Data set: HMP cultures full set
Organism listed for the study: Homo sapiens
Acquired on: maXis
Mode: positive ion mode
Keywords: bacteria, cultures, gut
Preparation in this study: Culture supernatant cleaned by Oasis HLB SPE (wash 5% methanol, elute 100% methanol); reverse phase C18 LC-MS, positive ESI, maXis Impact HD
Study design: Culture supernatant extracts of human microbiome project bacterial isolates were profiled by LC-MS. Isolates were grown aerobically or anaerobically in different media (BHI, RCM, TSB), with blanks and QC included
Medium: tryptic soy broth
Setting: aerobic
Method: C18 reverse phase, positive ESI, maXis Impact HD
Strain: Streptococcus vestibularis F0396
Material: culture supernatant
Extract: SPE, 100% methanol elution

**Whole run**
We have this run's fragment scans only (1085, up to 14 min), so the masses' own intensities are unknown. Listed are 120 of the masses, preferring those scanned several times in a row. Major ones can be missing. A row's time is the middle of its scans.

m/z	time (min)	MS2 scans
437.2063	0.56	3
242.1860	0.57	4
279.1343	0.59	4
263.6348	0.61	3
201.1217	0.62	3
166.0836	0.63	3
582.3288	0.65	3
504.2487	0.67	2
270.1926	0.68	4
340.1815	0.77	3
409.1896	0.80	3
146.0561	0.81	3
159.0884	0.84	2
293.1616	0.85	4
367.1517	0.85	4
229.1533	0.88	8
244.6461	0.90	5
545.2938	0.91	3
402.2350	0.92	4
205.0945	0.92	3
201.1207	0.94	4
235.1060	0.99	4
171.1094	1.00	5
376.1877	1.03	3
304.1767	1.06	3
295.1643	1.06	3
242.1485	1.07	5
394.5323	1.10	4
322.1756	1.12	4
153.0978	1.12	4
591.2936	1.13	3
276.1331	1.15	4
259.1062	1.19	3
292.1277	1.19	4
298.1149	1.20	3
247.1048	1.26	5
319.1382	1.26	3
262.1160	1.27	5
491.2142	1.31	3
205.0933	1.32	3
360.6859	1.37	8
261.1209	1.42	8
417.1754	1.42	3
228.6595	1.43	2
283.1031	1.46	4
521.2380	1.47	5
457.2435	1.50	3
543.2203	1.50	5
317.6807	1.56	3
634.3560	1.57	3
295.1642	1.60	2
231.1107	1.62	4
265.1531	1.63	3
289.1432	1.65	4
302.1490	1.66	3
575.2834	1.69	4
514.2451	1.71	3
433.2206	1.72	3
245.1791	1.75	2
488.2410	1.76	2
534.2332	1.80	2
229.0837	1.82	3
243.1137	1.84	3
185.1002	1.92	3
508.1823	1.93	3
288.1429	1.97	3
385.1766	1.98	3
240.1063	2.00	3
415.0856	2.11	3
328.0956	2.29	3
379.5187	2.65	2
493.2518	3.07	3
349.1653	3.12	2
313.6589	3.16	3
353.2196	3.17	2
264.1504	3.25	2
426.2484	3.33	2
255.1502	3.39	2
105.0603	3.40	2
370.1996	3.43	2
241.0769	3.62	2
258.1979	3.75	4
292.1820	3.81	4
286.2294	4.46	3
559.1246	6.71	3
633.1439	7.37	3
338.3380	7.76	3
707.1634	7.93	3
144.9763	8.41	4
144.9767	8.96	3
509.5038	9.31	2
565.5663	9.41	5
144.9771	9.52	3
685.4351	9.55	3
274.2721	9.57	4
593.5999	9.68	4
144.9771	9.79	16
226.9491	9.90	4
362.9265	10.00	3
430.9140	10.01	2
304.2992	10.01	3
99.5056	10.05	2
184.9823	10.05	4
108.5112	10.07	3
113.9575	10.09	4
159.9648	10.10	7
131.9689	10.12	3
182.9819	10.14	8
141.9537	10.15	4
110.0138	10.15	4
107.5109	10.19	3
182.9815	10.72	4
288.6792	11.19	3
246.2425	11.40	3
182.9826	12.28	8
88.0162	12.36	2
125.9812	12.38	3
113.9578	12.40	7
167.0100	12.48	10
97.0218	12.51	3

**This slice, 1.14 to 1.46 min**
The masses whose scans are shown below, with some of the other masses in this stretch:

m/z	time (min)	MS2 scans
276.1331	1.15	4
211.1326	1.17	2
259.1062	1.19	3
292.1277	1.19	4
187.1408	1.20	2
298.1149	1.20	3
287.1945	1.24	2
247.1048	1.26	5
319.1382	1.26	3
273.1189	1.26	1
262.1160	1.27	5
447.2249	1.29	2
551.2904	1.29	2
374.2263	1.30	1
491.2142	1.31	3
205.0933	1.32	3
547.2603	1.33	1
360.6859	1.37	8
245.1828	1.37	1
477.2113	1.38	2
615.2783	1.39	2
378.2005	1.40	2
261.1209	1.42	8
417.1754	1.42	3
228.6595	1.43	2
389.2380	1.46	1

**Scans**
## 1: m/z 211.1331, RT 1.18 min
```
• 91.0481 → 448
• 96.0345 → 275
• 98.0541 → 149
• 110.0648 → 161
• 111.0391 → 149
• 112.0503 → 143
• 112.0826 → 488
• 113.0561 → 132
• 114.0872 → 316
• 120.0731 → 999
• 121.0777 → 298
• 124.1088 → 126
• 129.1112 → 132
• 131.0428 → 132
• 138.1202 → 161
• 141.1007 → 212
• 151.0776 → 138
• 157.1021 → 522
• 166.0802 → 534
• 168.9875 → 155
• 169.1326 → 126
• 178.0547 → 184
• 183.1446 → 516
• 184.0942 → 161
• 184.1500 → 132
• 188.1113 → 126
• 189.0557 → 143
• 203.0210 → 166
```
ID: Losses from the precursor: 3 H2O to 157.1021. Best ion formula, uncertain: C12H19O3+.

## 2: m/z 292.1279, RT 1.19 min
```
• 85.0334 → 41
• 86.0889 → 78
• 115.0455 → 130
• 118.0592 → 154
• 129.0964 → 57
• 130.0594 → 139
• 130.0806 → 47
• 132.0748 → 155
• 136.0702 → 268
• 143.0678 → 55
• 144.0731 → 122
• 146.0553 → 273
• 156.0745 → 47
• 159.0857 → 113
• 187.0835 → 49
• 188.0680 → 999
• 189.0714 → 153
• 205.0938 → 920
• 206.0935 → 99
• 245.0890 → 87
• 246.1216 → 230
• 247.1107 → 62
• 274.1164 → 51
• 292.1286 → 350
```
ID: Losses from the precursor: CH2O2 to 246.1216. Best ion formula, uncertain: C14H18N3O4+. A better scan would help confirm this.

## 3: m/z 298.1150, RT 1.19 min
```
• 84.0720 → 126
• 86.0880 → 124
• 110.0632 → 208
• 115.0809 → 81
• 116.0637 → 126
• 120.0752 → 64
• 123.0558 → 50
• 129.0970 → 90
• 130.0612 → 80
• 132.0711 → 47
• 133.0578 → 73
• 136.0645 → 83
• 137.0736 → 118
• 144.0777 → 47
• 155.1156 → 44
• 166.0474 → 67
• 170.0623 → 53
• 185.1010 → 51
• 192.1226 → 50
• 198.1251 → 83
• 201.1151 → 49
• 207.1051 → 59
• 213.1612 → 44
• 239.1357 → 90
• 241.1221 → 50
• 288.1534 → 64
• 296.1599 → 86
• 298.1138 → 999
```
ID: The ion is C14H17N3NaO3+. Another ion of the same compound would help confirm this.

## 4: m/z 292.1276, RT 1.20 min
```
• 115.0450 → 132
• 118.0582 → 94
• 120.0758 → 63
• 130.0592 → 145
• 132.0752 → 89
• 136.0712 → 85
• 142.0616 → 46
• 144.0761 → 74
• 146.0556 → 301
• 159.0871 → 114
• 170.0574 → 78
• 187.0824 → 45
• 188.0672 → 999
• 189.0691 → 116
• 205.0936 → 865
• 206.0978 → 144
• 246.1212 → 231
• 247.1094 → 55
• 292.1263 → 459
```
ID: Losses from the precursor: CH2O2 to 246.1212. Tentatively NC(CO)C(=O)NC(Cc1c[nH]c2ccccc12)C(=O)O or a related isomer (C14H17N3O4, [M+H]+).

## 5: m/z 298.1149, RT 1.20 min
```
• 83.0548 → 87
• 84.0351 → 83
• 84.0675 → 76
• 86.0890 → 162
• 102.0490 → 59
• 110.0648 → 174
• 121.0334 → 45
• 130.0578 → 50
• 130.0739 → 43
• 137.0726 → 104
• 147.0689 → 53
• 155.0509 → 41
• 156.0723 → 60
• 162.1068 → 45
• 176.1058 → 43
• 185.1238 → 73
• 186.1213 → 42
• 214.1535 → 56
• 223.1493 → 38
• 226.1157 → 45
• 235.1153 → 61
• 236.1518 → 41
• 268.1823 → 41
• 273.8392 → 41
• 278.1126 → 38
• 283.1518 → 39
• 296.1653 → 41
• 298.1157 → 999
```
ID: Best ion formula, uncertain: C14H17N3NaO3+. Another ion of the same compound would help confirm this.

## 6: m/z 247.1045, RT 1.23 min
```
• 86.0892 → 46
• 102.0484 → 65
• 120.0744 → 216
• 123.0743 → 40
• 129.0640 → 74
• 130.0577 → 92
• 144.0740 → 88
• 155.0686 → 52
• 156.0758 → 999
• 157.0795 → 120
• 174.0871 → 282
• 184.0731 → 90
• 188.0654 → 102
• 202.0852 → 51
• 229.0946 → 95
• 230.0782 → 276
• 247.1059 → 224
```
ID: Losses from the precursor: NH3 to 230.0782. Formula candidates: C8H15N4O5+ 0.48. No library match.

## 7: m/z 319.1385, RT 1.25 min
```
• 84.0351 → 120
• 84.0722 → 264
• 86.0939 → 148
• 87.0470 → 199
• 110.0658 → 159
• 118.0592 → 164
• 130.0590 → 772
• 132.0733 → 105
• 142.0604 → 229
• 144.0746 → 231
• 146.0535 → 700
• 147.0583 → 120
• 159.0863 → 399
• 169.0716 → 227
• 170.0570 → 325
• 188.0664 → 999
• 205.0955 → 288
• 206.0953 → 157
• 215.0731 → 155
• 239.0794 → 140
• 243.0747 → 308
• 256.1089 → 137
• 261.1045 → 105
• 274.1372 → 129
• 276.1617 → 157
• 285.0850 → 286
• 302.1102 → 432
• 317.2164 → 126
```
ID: Losses from the precursor: NH3 to 302.1102. The ion is C15H19N4O4+. A better scan would help confirm this. Some main peaks are unassigned, so the spectrum may be mixed.

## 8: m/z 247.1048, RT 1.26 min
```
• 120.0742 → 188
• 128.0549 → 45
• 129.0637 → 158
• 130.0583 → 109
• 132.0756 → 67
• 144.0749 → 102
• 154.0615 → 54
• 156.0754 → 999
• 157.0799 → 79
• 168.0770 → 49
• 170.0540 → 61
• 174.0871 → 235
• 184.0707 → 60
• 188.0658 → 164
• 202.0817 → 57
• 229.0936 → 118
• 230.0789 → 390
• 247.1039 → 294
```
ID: Losses from the precursor: NH3 to 230.0789, H2O to 229.0936. Formula candidates: C11H16N2NaO3+ 0.16. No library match.

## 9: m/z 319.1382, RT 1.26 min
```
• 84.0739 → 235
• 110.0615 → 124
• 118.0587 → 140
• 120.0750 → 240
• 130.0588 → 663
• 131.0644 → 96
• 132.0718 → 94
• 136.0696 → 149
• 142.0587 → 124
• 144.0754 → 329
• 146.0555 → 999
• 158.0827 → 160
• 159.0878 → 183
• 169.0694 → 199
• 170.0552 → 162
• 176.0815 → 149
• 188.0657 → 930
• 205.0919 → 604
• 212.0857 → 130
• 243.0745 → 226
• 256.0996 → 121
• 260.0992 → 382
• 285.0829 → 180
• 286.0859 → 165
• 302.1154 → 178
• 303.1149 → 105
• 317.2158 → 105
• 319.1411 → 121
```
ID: Best ion formula, uncertain: C15H19N4O4+.
Chance of each structure for C15H18N4O4 [M+H]+: 21% Asn-Trp, NC(=O)CC(N)C(=O)NC(Cc1c[nH]c2ccccc12)C(=O)O; 6% NCC(=O)NCC(=O)NC(Cc1c[nH]c2ccccc12)C(=O)O; 73% something else

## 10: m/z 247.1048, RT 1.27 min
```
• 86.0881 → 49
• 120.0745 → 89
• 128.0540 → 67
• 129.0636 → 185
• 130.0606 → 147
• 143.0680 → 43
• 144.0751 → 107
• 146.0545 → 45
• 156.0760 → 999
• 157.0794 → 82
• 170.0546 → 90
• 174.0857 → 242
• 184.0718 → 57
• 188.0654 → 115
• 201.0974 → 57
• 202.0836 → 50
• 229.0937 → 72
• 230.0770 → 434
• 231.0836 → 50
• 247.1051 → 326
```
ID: Losses from the precursor: NH3 to 230.0770. No confident formula. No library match.

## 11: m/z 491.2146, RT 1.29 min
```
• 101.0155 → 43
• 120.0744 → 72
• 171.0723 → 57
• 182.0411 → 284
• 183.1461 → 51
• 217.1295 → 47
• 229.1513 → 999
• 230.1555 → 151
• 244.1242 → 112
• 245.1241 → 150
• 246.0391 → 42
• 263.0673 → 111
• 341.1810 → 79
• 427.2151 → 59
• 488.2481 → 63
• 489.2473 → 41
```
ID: Likely formula C20H34N4O8S ([M+H]+, ion C20H35N4O8S+).

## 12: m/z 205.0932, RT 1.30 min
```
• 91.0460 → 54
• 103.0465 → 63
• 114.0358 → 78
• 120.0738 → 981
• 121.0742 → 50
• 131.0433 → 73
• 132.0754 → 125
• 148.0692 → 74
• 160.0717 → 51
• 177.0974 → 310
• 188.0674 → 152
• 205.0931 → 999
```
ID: Losses from the precursor: NH3 to 188.0674, CO to 177.0974. No confident formula. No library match.

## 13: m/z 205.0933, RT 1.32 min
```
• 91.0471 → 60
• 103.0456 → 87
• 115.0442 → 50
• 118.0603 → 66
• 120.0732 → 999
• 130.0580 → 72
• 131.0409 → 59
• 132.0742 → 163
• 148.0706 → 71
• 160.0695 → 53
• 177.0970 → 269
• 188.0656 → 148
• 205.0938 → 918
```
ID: Losses from the precursor: NH3 to 188.0656, CO to 177.0970. No confident formula. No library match.

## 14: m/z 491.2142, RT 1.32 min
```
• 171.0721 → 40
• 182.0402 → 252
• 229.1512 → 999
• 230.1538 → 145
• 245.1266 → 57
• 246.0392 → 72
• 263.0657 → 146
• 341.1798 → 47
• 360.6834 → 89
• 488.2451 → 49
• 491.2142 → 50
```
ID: Likely formula C20H34N4O8S ([M+H]+, ion C20H35N4O8S+).

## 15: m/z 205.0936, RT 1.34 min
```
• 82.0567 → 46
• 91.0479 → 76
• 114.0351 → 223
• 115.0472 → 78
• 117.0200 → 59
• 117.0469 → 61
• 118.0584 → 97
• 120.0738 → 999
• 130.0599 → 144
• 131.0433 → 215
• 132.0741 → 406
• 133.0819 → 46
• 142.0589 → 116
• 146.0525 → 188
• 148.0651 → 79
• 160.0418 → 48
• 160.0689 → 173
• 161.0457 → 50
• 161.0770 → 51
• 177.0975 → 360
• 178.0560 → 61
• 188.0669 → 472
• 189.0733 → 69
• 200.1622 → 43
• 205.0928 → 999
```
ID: Losses from the precursor: NH3 to 188.0669, CO to 177.0975. No confident formula. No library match.

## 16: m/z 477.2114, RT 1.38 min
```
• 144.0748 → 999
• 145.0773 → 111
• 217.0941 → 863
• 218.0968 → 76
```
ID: Best ion formula, uncertain: C26H29N4O5+.

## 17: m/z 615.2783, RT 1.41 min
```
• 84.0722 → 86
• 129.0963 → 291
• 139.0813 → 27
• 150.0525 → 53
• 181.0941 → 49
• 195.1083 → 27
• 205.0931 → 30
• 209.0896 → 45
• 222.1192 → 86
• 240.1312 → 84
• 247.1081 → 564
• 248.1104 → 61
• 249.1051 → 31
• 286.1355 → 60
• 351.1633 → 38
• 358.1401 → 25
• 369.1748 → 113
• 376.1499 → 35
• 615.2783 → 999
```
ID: Likely formula C26H42N6O9S ([M+H]+, ion C26H43N6O9S+). Class: Polypeptides.
Chance of each structure for C26H42N6O9S [M+H]+: 23% CSCCC(NC(=O)C1CCCN1C(=O)C(CCC(=O)O)NC(=O)C(CCCCN)NC(=O)C1CCC(=O)N1)C(=O)O (in silico); 77% something else

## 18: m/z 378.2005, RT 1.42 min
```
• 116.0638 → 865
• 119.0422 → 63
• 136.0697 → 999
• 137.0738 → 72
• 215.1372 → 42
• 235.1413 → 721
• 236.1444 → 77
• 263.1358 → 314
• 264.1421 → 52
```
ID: The ion is C19H28N3O5+. A better scan would help confirm this. Some main peaks are unassigned, so the spectrum may be mixed.

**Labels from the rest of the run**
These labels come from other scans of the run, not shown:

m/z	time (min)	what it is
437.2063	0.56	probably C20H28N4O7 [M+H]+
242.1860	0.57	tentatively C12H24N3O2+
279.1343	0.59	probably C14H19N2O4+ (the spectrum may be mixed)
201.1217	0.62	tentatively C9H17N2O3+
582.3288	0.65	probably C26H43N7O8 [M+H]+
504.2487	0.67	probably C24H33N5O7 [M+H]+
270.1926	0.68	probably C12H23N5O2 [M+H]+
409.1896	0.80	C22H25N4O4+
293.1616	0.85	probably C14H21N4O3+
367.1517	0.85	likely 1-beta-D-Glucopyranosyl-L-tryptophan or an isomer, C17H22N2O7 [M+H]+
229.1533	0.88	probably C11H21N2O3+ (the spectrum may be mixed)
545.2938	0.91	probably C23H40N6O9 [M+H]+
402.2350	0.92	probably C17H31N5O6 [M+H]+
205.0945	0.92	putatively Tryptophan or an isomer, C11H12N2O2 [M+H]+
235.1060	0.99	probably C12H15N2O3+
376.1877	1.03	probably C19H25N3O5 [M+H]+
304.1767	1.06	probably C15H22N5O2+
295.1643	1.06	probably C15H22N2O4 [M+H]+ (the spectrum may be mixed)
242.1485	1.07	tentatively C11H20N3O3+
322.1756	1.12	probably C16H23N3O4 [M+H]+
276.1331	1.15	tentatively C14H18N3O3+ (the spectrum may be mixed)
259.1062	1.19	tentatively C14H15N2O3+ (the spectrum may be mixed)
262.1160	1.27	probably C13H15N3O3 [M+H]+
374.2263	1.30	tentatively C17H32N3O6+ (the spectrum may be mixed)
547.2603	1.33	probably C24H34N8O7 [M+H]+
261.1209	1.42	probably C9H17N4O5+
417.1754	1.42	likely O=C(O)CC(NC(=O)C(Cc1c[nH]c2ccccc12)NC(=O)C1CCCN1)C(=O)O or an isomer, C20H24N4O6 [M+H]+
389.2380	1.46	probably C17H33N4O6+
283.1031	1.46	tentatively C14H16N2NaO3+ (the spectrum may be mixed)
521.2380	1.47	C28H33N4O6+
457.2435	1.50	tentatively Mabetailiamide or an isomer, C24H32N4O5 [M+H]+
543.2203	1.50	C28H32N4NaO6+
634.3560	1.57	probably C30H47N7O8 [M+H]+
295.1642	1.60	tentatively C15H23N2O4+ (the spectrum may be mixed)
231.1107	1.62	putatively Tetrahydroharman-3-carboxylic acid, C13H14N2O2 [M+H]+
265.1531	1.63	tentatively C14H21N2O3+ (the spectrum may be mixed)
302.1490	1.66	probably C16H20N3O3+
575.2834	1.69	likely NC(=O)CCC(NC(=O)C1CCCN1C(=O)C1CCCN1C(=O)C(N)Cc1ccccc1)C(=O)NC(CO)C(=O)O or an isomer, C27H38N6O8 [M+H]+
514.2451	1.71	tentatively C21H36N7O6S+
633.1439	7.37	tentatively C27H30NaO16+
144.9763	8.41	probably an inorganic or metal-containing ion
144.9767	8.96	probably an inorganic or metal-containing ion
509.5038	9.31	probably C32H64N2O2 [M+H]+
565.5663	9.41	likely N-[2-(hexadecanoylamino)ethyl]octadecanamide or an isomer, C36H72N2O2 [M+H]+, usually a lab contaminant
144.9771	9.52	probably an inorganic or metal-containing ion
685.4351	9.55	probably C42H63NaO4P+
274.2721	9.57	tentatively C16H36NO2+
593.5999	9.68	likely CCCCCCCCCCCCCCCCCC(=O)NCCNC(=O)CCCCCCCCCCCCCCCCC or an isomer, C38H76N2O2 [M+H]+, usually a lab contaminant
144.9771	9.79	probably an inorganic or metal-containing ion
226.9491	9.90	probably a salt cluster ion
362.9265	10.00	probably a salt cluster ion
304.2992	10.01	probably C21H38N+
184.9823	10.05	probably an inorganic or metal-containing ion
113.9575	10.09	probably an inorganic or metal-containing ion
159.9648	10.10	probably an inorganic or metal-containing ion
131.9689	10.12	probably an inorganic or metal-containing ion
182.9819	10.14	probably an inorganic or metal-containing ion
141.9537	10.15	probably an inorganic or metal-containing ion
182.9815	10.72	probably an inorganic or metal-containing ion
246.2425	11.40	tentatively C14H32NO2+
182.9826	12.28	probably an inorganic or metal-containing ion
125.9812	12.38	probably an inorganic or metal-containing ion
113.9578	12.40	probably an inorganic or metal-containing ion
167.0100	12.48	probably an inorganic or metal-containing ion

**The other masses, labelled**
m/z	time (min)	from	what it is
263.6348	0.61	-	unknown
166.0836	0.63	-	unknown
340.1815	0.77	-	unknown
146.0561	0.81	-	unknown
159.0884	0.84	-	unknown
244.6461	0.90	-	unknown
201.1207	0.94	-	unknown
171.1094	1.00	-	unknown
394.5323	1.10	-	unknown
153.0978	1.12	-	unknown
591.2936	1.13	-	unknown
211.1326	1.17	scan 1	tentatively C12H19O3+
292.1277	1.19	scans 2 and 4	tentatively NC(CO)C(=O)NC(Cc1c[nH]c2ccccc12)C(=O)O or an isomer, C14H17N3O4 [M+H]+
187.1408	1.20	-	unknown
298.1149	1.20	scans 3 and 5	probably C14H17N3NaO3+
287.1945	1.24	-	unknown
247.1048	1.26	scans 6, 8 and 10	unknown
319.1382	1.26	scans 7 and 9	probably C15H19N4O4+ (the spectrum may be mixed)
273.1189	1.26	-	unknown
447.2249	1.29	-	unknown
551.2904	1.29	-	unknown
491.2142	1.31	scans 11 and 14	probably C20H34N4O8S [M+H]+
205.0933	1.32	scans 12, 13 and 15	unknown
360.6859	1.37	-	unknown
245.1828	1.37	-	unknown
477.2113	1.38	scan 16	tentatively C26H29N4O5+
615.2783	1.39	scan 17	probably C26H42N6O9S [M+H]+
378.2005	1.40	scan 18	probably C19H28N3O5+ (the spectrum may be mixed)
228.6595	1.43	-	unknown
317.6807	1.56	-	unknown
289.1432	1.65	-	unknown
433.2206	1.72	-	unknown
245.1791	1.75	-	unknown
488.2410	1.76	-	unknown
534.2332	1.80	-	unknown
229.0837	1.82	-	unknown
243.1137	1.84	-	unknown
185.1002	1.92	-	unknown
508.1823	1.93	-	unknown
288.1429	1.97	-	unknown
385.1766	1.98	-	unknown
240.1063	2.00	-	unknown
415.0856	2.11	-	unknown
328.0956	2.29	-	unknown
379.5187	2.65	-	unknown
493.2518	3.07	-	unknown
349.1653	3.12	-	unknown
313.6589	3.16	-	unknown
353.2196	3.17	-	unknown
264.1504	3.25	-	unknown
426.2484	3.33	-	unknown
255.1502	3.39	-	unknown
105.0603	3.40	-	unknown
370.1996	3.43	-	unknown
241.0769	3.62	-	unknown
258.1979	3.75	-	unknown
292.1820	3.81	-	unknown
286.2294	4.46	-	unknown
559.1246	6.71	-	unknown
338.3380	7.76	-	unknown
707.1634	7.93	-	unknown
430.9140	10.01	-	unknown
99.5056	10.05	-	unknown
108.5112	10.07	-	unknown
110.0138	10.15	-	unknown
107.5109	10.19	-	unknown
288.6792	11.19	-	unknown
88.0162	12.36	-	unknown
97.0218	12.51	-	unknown